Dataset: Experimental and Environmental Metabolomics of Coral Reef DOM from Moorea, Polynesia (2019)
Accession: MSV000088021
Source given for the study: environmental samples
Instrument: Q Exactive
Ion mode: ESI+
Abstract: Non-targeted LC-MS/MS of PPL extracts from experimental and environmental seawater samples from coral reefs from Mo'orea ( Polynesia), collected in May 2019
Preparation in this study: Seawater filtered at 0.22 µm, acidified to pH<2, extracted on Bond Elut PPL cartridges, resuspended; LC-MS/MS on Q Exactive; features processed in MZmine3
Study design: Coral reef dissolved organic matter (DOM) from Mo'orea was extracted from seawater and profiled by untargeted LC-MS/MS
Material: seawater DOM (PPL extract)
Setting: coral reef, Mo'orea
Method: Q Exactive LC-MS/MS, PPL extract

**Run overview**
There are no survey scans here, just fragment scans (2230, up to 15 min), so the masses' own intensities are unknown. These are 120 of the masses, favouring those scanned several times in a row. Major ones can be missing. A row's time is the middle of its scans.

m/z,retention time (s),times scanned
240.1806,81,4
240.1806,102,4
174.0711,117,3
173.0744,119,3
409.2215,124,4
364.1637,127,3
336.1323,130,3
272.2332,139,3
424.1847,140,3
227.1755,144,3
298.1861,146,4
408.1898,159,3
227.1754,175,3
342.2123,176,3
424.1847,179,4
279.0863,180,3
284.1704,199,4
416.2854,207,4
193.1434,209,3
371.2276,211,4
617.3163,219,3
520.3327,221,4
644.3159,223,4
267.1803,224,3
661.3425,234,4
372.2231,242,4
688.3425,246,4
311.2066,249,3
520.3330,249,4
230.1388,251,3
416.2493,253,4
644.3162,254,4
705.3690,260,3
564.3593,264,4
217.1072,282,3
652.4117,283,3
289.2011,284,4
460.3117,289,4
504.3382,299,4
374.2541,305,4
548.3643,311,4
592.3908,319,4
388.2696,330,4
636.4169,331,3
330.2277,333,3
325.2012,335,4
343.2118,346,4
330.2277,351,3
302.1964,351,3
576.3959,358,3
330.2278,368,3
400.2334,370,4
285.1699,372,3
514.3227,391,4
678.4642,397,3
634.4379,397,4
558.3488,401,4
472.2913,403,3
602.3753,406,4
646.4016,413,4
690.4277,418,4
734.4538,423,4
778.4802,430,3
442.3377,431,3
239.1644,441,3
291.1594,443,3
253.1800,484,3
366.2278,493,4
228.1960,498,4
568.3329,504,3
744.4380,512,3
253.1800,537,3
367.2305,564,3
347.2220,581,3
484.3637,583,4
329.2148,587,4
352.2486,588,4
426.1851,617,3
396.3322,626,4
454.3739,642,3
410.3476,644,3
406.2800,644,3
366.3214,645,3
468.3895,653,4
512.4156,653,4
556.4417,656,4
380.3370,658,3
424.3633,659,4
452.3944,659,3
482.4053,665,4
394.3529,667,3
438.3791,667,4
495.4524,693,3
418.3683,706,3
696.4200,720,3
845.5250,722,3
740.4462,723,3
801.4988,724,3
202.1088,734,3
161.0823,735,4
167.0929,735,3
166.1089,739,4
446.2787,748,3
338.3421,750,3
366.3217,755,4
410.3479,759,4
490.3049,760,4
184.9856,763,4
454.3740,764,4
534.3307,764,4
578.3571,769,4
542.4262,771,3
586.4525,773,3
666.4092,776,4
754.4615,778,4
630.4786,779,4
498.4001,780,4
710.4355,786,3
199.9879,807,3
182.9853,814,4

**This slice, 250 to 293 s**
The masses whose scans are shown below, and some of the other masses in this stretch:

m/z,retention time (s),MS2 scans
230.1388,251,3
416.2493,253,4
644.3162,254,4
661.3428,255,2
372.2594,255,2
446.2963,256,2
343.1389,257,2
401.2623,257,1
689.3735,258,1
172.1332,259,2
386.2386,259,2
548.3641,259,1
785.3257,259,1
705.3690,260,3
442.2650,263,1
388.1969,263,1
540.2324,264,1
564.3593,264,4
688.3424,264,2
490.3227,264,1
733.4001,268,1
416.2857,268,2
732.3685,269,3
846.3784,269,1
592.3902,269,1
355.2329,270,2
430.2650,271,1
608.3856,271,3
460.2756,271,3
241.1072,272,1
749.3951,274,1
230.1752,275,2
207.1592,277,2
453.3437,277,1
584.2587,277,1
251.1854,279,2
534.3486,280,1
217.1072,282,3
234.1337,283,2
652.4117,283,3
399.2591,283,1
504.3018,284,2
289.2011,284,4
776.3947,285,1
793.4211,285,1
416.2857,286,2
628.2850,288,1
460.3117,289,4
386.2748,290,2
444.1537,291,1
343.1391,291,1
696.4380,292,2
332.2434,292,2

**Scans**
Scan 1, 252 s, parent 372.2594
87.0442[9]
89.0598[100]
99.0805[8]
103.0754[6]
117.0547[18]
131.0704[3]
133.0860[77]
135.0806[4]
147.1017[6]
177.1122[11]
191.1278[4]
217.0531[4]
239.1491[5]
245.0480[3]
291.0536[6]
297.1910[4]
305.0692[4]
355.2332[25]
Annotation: C16H38NO8+; most likely C16H34O8 as [M+NH4]+. No structure assigned. Confidence 0.95. Likely class: Organooxygen compounds.
Fragment ions: 87.0442 C4H7O2+; 89.0598 C4H9O2+; 99.0805 C6H11O+; 103.0754 C5H11O2+; 117.0547 C5H9O3+; 135.0806 C9H11O+; 147.1017 C7H15O3+; 177.1122 C8H17O4+; 239.1491 C10H23O6+; 355.2332 C16H35O8+
Chance of each structure for C16H34O8 [M+NH4]+: CC(CO)OCC(C)OCCOCCOCCOCCOCCO (in silico) (10%); CC(O)COC(C)COCCOCCOCCOCCOCCO (in silico) (6%); not listed (84%)

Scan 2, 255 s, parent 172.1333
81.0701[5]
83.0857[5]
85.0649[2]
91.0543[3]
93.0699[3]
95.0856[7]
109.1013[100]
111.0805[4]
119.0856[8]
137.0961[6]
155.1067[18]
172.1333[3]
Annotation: C9H18NO2+; most likely C9H14O2 as [M+NH4]+. No structure assigned. Confidence 0.83.
Fragment ions: 81.0701 C6H9+; 83.0857 C6H11+; 95.0856 C7H11+; 109.1013 C8H13+; 111.0805 C7H11O+; 119.0856 C9H11+; 137.0961 C9H13O+; 155.1067 C9H15O2+; 172.1333 precursor

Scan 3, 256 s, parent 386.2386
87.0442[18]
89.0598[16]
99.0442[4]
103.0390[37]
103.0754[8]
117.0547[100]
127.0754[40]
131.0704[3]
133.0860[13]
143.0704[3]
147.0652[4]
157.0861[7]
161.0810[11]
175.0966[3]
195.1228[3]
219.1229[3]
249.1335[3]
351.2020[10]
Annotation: C16H36NO9+; most likely C16H32O9 as [M+NH4]+. No structure assigned. Confidence 0.98.
Fragment ions: 87.0442 C4H7O2+; 89.0598 C4H9O2+; 103.0390 C4H7O3+; 103.0754 C5H11O2+; 117.0547 C5H9O3+; 127.0754 C7H11O2+; 147.0652 C6H11O4+; 157.0861 C8H13O3+; 161.0810 C7H13O4+; 351.2020 C16H31O8+

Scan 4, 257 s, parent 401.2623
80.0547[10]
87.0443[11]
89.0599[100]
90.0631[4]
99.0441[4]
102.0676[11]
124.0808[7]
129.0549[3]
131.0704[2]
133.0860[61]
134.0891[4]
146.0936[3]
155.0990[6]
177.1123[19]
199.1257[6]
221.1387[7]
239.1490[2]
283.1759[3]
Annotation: Low-mass fragments fit 89.0599 C4H9O2+, 87.0443 C4H7O2+. Commonly read as 89.0599 (polyethylene glycol unit), though other structures fit.

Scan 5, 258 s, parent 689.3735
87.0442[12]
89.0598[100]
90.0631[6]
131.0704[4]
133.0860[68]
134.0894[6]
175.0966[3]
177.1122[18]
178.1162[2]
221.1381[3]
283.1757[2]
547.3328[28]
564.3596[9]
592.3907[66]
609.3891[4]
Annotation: Low-mass fragments fit 89.0598 C4H9O2+, 87.0442 C4H7O2+. Commonly read as 89.0598 (polyethylene glycol unit), though other structures fit.

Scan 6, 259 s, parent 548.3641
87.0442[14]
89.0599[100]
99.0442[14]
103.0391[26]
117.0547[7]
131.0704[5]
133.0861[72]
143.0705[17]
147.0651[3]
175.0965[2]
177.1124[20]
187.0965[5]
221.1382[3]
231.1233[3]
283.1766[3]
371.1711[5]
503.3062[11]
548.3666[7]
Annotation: C24H54NO12+; most likely C24H50O12 as [M+NH4]+. No structure assigned. Confidence 0.92. Likely class: Organooxygen compounds.
Fragment ions: 87.0442 C4H7O2+; 89.0599 C4H9O2+; 99.0442 C5H7O2+; 103.0391 C4H7O3+; 117.0547 C5H9O3+; 131.0704 C6H11O3+; 143.0705 C7H11O3+; 177.1124 C8H17O4+; 187.0965 C9H15O4+; 503.3062 C22H47O12+; 548.3666 precursor

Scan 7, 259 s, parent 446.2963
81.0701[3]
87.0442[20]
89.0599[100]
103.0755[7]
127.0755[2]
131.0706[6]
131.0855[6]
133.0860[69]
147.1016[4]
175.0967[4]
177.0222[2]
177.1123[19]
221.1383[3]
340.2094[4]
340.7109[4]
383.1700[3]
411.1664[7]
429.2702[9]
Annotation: C19H44NO10+; most likely C19H40O10 as [M+NH4]+. No structure assigned. Confidence 0.98. Likely class: Organooxygen compounds.
Fragment ions: 87.0442 C4H7O2+; 89.0599 C4H9O2+; 103.0755 C5H11O2+; 131.0706 C6H11O3+; 131.0855 C10H11+; 177.1123 C8H17O4+; 429.2702 C19H41O10+
Chance of each structure for C19H40O10 [M+NH4]+: CC(O)COCCOCCOCCOCCOCCOCCOCCOCCO (27%); CC(CO)OCCOCCOCCOCCOCCOCCOCCOCCO (in silico) (9%); nonaethylene glycol monomethyl ether, COCCOCCOCCOCCOCCOCCOCCOCCOCCO (7%); OCCCOCCOCCOCCOCCOCCOCCOCCOCCO (in silico) (4%); not listed (53%)

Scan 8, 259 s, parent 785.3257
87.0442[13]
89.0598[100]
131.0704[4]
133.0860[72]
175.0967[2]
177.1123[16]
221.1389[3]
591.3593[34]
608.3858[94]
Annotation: Low-mass fragments fit 89.0598 C4H9O2+, 87.0442 C4H7O2+. Commonly read as 89.0598 (polyethylene glycol unit), though other structures fit.

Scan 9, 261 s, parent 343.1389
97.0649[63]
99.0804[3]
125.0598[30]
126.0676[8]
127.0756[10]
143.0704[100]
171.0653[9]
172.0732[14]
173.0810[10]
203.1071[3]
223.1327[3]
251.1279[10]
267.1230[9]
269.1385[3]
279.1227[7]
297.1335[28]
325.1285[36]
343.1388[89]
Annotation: The ion is C16H23O8+. Confidence 0.99. Likely class: Carboxylic acids and derivatives.
Fragment ions: 97.0649 C6H9O+; 125.0598 C7H9O2+; 127.0756 C7H11O2+; 143.0704 C7H11O3+; 171.0653 C8H11O4+; 173.0810 C8H13O4+; 251.1279 C14H19O4+; 267.1230 C14H19O5+; 279.1227 C15H19O5+; 297.1335 C15H21O6+; 325.1285 C16H21O7+; 343.1388 precursor

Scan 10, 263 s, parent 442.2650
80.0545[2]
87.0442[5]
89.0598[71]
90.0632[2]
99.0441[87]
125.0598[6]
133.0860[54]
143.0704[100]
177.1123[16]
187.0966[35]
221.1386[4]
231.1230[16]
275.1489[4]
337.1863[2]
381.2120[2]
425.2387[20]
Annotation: C19H40NO10+; most likely C19H36O10 as [M+NH4]+. No structure assigned. Confidence 0.99.
Fragment ions: 87.0442 C4H7O2+; 89.0598 C4H9O2+; 99.0441 C5H7O2+; 125.0598 C7H9O2+; 143.0704 C7H11O3+; 177.1123 C8H17O4+; 187.0966 C9H15O4+; 231.1230 C11H19O5+; 425.2387 C19H37O10+

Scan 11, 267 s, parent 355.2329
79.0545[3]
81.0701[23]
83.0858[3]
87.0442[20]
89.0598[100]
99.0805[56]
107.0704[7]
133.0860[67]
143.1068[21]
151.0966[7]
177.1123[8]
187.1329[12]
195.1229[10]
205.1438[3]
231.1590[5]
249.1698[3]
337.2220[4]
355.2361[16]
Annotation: C16H35O8+; most likely C16H34O8 as [M+H]+. No structure assigned. Confidence 0.99. Likely class: Organooxygen compounds.
Fragment ions: 81.0701 C6H9+; 87.0442 C4H7O2+; 89.0598 C4H9O2+; 99.0805 C6H11O+; 107.0704 C4H11O3+; 143.1068 C8H15O2+; 151.0966 C6H15O4+; 177.1123 C8H17O4+; 187.1329 C10H19O3+; 195.1229 C8H19O5+; 337.2220 C16H33O7+; 355.2361 precursor
Chance of each structure for C16H34O8 [M+H]+: CCC(CO)(COCCOCCO)COCCOCCOCCO (in silico) (15%); not listed (85%)

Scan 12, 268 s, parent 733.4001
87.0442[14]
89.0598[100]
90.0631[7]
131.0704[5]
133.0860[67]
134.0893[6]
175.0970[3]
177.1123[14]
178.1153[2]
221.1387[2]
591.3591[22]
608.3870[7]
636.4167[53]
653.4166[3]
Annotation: Low-mass fragments fit 131.0704 C6H11O3+, 89.0598 C4H9O2+, 87.0442 C4H7O2+. Commonly read as 89.0598 (polyethylene glycol unit), though other structures fit.

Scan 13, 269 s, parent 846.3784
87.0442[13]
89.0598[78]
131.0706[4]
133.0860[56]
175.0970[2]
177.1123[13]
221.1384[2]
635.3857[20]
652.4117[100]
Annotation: Low-mass fragments fit 89.0598 C4H9O2+, 87.0442 C4H7O2+. Commonly read as 89.0598 (polyethylene glycol unit), though other structures fit.

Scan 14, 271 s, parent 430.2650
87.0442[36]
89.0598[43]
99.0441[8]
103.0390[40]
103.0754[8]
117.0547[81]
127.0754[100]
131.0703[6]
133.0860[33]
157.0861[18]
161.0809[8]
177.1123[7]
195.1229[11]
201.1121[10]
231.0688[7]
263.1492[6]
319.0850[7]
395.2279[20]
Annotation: C18H40NO10+; most likely C18H36O10 as [M+NH4]+. No structure assigned. Confidence 0.93.
Fragment ions: 87.0442 C4H7O2+; 89.0598 C4H9O2+; 99.0441 C5H7O2+; 103.0390 C4H7O3+; 103.0754 C5H11O2+; 117.0547 C5H9O3+; 127.0754 C7H11O2+; 131.0703 C6H11O3+; 157.0861 C8H13O3+; 161.0809 C7H13O4+; 177.1123 C8H17O4+; 195.1229 C8H19O5+; 201.1121 C10H17O4+; 395.2279 C18H35O9+

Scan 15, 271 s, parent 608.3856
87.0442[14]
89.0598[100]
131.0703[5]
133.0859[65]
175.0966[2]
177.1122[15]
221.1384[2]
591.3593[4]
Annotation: C26H54O14, [M+NH4]+: HO-PEG13-OH or an isomer (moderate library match). OCCOCCOCCOCCOCCOCCOCCOCCOCCOCCOCCOCCOCCO.
Fragment ions: 87.0442 C4H7O2+; 89.0598 C4H9O2+; 177.1122 C8H17O4+; 221.1384 C10H21O5+

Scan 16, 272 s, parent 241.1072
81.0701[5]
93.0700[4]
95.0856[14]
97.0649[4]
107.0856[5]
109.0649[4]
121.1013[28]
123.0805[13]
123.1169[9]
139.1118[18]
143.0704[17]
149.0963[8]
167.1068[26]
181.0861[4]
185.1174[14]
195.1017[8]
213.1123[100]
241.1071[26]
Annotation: C12H17O5+; most likely C12H16O5 as [M+H]+. No structure assigned. Confidence 0.85.
Fragment ions: 81.0701 C6H9+; 95.0856 C7H11+; 107.0856 C8H11+; 121.1013 C9H13+; 123.0805 C8H11O+; 123.1169 C9H15+; 139.1118 C9H15O+; 143.0704 C7H11O3+; 149.0963 C10H13O+; 167.1068 C10H15O2+; 185.1174 C10H17O3+; 195.1017 C11H15O3+; 213.1123 C11H17O4+; 241.1071 precursor

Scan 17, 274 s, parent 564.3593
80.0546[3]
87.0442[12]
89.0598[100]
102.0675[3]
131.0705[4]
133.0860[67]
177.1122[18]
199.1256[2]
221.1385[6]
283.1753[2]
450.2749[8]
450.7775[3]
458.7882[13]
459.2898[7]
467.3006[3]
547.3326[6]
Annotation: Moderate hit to dodecaethylene glycol, OCCOCCOCCOCCOCCOCCOCCOCCOCCOCCOCCOCCO; C24H50O13 as [M+NH4]+. The formula is firmer than the structure. Belongs to Organic oxygen compounds > Organooxygen compounds.
Fragment ions: 87.0442 C4H7O2+; 89.0598 C4H9O2+; 131.0705 C6H11O3+; 177.1122 C8H17O4+; 221.1385 C10H21O5+; 547.3326 C24H51O13+

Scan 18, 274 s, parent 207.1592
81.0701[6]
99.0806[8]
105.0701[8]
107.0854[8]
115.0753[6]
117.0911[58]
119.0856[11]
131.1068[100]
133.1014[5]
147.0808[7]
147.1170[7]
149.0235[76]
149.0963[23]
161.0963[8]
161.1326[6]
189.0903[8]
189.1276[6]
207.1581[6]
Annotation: C10H23O4+; most likely C10H22O4 as [M+H]+. No structure assigned. Confidence 0.95. Likely class: Organooxygen compounds.
Fragment ions: 81.0701 C6H9+; 99.0806 C6H11O+; 105.0701 C8H9+; 107.0854 C8H11+; 117.0911 C6H13O2+; 119.0856 C9H11+; 131.1068 C7H15O2+; 207.1581 precursor

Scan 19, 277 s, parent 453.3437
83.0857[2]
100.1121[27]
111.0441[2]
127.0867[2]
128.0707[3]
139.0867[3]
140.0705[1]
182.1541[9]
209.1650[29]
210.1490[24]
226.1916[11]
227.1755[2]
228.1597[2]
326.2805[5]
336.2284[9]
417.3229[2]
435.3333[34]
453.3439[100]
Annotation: The ion is C24H45N4O4+. Confidence 1.00. Likely class: Lactams.
Fragment ions: 83.0857 C6H11+; 100.1121 C6H14N+; 111.0441 C6H7O2+; 127.0867 C6H11N2O+; 128.0707 C6H10NO2+; 139.0867 C7H11N2O+; 182.1541 C11H20NO+; 209.1650 C12H21N2O+; 210.1490 C12H20NO2+; 226.1916 C12H24N3O+; 227.1755 C12H23N2O2+; 228.1597 C12H22NO3+; 326.2805 C18H36N3O2+; 336.2284 C18H30N3O3+; 417.3229 C24H41N4O2+; 435.3333 C24H43N4O3+; 453.3439 precursor

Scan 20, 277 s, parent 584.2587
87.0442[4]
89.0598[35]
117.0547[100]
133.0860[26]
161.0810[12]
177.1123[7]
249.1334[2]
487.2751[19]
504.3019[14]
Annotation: C21H46NO15S+; most likely C21H42O15S as [M+NH4]+. No structure assigned. Confidence 0.79.
Fragment ions: 87.0442 C4H7O2+; 89.0598 C4H9O2+; 117.0547 C5H9O3+; 161.0810 C7H13O4+; 177.1123 C8H17O4+; 487.2751 C21H43O12+; 504.3019 C21H46NO12+
Chance of each structure for C21H42O15S [M+NH4]+: COC(=O)COCCOCCOCCOCCOCCOCCOCCOCCOCCOS(=O)(=O)O (in silico) (16%); not listed (84%)

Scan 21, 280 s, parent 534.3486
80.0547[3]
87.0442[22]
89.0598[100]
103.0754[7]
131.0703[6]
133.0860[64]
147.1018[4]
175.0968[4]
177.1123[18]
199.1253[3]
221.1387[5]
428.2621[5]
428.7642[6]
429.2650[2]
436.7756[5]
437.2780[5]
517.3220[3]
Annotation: C23H52NO12+; most likely C23H48O12 as [M+NH4]+. No structure assigned. Confidence 0.98. Likely class: Organooxygen compounds.
Fragment ions: 87.0442 C4H7O2+; 89.0598 C4H9O2+; 103.0754 C5H11O2+; 131.0703 C6H11O3+; 177.1123 C8H17O4+; 221.1387 C10H21O5+

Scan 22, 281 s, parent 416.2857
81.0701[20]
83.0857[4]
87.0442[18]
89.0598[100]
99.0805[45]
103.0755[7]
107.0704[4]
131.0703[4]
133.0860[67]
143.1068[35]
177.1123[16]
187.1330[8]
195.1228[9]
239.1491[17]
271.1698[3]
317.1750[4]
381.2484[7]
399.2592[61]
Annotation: C18H42NO9+; most likely C18H38O9 as [M+NH4]+. No structure assigned. Confidence 0.97. Likely class: Organooxygen compounds.
Fragment ions: 81.0701 C6H9+; 87.0442 C4H7O2+; 89.0598 C4H9O2+; 99.0805 C6H11O+; 103.0755 C5H11O2+; 143.1068 C8H15O2+; 177.1123 C8H17O4+; 187.1330 C10H19O3+; 195.1228 C8H19O5+; 239.1491 C10H23O6+; 381.2484 C18H37O8+; 399.2592 C18H39O9+

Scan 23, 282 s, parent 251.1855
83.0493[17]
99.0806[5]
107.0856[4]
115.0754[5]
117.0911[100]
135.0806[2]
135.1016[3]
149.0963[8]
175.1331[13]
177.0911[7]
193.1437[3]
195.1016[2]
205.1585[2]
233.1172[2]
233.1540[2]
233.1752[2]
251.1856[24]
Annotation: C12H27O5+; most likely C12H26O5 as [M+H]+. No structure assigned. Confidence 0.96. Likely class: Organooxygen compounds.
Fragment ions: 83.0493 C5H7O+; 99.0806 C6H11O+; 115.0754 C6H11O2+; 117.0911 C6H13O2+; 149.0963 C10H13O+; 175.1331 C9H19O3+; 251.1856 precursor
Chance of each structure for C12H26O5 [M+H]+: CC(O)COCC(C)OC(C)COCC(C)O (29%); Tetrapropylene glycol, CC(O)COC(C)COC(C)COC(C)CO (18%); CC(O)COC(C)COCC(C)OCC(C)O (17%); 1-[2-[2-(2-hydroxypropoxy)propoxy]propoxy]propan-2-ol, CC(O)COCC(C)OCC(C)OCC(C)O (9%); 3-[3-[3-(3-hydroxypropoxy)propoxy]propoxy]propan-1-ol, OCCCOCCCOCCCOCCCO (9%); not listed (18%)

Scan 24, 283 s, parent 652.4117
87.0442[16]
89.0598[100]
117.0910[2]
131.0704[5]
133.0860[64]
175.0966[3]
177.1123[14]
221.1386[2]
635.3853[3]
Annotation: [M+NH4]+ of C28H58O15. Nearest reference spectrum HO-PEG14-OH, OCCOCCOCCOCCOCCOCCOCCOCCOCCOCCOCCOCCOCCOCCO; the fit is partial, so an isomer is as likely.
Fragment ions: 87.0442 C4H7O2+; 89.0598 C4H9O2+; 117.0910 C6H13O2+; 131.0704 C6H11O3+; 175.0966 C8H15O4+; 177.1123 C8H17O4+; 221.1386 C10H21O5+; 635.3853 C28H59O15+

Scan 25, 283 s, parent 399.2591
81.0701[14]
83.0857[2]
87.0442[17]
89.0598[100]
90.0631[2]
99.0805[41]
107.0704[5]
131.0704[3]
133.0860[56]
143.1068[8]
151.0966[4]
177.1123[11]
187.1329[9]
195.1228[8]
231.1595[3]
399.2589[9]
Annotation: Elutes with scan 22, and the two masses fit one molecule, C18H38O9, as [M+NH4]+ there and [M+H]+ here. The ion is then C18H39O9+.
Fragment ions: 81.0701 C6H9+; 87.0442 C4H7O2+; 89.0598 C4H9O2+; 99.0805 C6H11O+; 107.0704 C4H11O3+; 143.1068 C8H15O2+; 151.0966 C6H15O4+; 177.1123 C8H17O4+; 187.1329 C10H19O3+; 195.1228 C8H19O5+; 399.2589 precursor

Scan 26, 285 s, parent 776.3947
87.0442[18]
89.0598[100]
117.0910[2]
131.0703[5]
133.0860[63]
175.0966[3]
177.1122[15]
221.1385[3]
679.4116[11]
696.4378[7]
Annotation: Tentatively O=S(=O)(O)OCCOCCOCCOCCOCCOCCOCCOCCOCCOCCOCCOCCOCCOCCOCCO (C30H62O19S, [M+NH4]+). Confidence 0.52.
Fragment ions: 87.0442 C4H7O2+; 89.0598 C4H9O2+; 131.0703 C6H11O3+; 177.1122 C8H17O4+; 679.4116 C30H63O16+
Chance of each structure for C30H62O19S [M+NH4]+: O=S(=O)(O)OCCOCCOCCOCCOCCOCCOCCOCCOCCOCCOCCOCCOCCOCCOCCO (52%); not listed (48%)

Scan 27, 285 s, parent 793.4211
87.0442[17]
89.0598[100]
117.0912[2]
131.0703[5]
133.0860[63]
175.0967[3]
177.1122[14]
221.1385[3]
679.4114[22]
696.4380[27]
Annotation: Low-mass fragments fit 89.0598 C4H9O2+, 87.0442 C4H7O2+. Commonly read as 89.0598 (polyethylene glycol unit), though other structures fit.

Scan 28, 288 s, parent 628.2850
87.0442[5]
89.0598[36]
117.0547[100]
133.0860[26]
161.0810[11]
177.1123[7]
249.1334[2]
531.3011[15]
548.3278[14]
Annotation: Ranked ion formulas (unconfirmed): C23H50NO16S+, score 0.09. Mass differences fit SO3 to 548.3278. Low-mass fragments fit 161.0810 C7H13O4+, 117.0547 C5H9O3+, 89.0598 C4H9O2+. Commonly read as 89.0598 (polyethylene glycol unit), though other structures fit.

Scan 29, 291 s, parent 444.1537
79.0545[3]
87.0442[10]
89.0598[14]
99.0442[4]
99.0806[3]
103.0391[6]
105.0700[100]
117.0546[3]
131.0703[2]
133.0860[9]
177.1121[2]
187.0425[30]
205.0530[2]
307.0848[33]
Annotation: Ranked ion formulas (unconfirmed): C16H30NO11S+, score 0.37. Low-mass fragments fit 105.0700 C8H9+, 103.0391 C4H7O3+, 89.0598 C4H9O2+, 87.0442 C4H7O2+.

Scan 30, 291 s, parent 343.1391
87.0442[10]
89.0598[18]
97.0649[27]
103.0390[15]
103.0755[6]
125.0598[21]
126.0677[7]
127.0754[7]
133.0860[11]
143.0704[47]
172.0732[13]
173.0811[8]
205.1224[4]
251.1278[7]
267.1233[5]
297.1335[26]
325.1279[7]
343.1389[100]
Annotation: C16H23O8+; most likely C16H22O8 as [M+H]+. No structure assigned. Confidence 0.94. Likely class: Carboxylic acids and derivatives.
Fragment ions: 87.0442 C4H7O2+; 89.0598 C4H9O2+; 97.0649 C6H9O+; 103.0390 C4H7O3+; 103.0755 C5H11O2+; 125.0598 C7H9O2+; 127.0754 C7H11O2+; 143.0704 C7H11O3+; 173.0811 C8H13O4+; 205.1224 C13H17O2+; 251.1278 C14H19O4+; 267.1233 C14H19O5+; 297.1335 C15H21O6+; 325.1279 C16H21O7+; 343.1389 precursor

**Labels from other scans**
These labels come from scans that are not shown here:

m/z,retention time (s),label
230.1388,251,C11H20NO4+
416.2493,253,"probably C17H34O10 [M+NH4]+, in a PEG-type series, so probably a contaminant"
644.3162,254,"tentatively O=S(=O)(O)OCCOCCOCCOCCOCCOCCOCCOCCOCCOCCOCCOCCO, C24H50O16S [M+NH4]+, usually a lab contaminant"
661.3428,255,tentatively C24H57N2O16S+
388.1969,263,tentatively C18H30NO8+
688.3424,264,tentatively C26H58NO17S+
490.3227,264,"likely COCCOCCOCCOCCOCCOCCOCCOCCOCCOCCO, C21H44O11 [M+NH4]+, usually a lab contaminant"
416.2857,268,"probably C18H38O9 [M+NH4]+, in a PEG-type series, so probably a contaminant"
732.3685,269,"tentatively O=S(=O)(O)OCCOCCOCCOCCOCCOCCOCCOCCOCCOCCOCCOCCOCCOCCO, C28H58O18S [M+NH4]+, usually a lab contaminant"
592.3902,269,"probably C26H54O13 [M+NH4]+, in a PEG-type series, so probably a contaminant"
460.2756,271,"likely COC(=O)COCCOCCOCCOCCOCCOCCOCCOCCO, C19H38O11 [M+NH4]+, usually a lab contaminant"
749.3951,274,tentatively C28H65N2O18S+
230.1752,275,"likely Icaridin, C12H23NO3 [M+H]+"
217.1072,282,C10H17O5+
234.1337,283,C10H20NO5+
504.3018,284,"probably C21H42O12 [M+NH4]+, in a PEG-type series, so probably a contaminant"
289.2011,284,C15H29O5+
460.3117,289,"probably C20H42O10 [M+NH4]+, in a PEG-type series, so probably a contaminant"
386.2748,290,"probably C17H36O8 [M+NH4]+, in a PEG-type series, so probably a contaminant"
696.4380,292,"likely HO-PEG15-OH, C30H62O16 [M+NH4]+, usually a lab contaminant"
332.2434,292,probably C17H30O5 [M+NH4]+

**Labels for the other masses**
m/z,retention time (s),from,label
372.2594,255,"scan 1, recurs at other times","probably C16H34O8 [M+NH4]+ (perhaps background, or a peak's tail)"
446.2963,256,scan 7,"probably C19H40O10 [M+NH4]+, in a PEG-type series, so probably a contaminant"
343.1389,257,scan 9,C16H23O8+
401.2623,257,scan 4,unassigned
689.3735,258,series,"probably a PEG-type polymer or detergent, in a series 44.026 Da apart in neutral mass"
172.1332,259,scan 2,probably C9H14O2 [M+NH4]+
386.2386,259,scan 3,probably C16H32O9 [M+NH4]+
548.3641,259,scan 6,"probably C24H50O12 [M+NH4]+, in a PEG-type series, so probably a contaminant"
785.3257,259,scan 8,unassigned
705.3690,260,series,"probably a PEG-type polymer or detergent, in a series 44.026 Da apart in neutral mass"
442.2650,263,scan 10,probably C19H36O10 [M+NH4]+
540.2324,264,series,"probably a PEG-type polymer or detergent, in a series 44.026 Da apart in neutral mass"
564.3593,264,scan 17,"tentatively dodecaethylene glycol or an isomer, C24H50O13 [M+NH4]+, usually a lab contaminant"
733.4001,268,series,"probably a PEG-type polymer or detergent, in a series 44.026 Da apart in neutral mass"
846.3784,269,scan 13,unassigned
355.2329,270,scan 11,"probably C16H34O8 [M+H]+, in a PEG-type series, so probably a contaminant"
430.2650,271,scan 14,probably C18H36O10 [M+NH4]+
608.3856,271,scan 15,"tentatively HO-PEG13-OH or an isomer, C26H54O14 [M+NH4]+, usually a lab contaminant"
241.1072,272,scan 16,probably C12H16O5 [M+H]+
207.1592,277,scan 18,probably C10H22O4 [M+H]+
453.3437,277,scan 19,C24H45N4O4+
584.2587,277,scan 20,"probably C21H42O15S [M+NH4]+, in a PEG-type series, so probably a contaminant"
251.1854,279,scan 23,probably C12H26O5 [M+H]+
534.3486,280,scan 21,"probably C23H48O12 [M+NH4]+, in a PEG-type series, so probably a contaminant"
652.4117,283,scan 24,"tentatively HO-PEG14-OH or an isomer, C28H58O15 [M+NH4]+, usually a lab contaminant"
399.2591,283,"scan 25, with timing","probably [M+H]+ of the molecule that gives 416.2857 (C18H38O9), in a PEG-type series, so probably a contaminant"
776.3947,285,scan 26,"tentatively O=S(=O)(O)OCCOCCOCCOCCOCCOCCOCCOCCOCCOCCOCCOCCOCCOCCOCCO, C30H62O19S [M+NH4]+, usually a lab contaminant"
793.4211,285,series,"probably a PEG-type polymer or detergent, in a series 44.026 Da apart in neutral mass"
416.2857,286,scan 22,"probably C18H38O9 [M+NH4]+, in a PEG-type series, so probably a contaminant"
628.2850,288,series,"probably a PEG-type polymer or detergent, in a series 44.026 Da apart in neutral mass"
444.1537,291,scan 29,unassigned
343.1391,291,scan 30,probably C16H22O8 [M+H]+

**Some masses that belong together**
- At 286 s, 2 masses probably come from one molecule, C18H38O9, in a PEG-type series, so probably a contaminant: 416.2857 [M+NH4]+ and 399.2591 [M+H]+.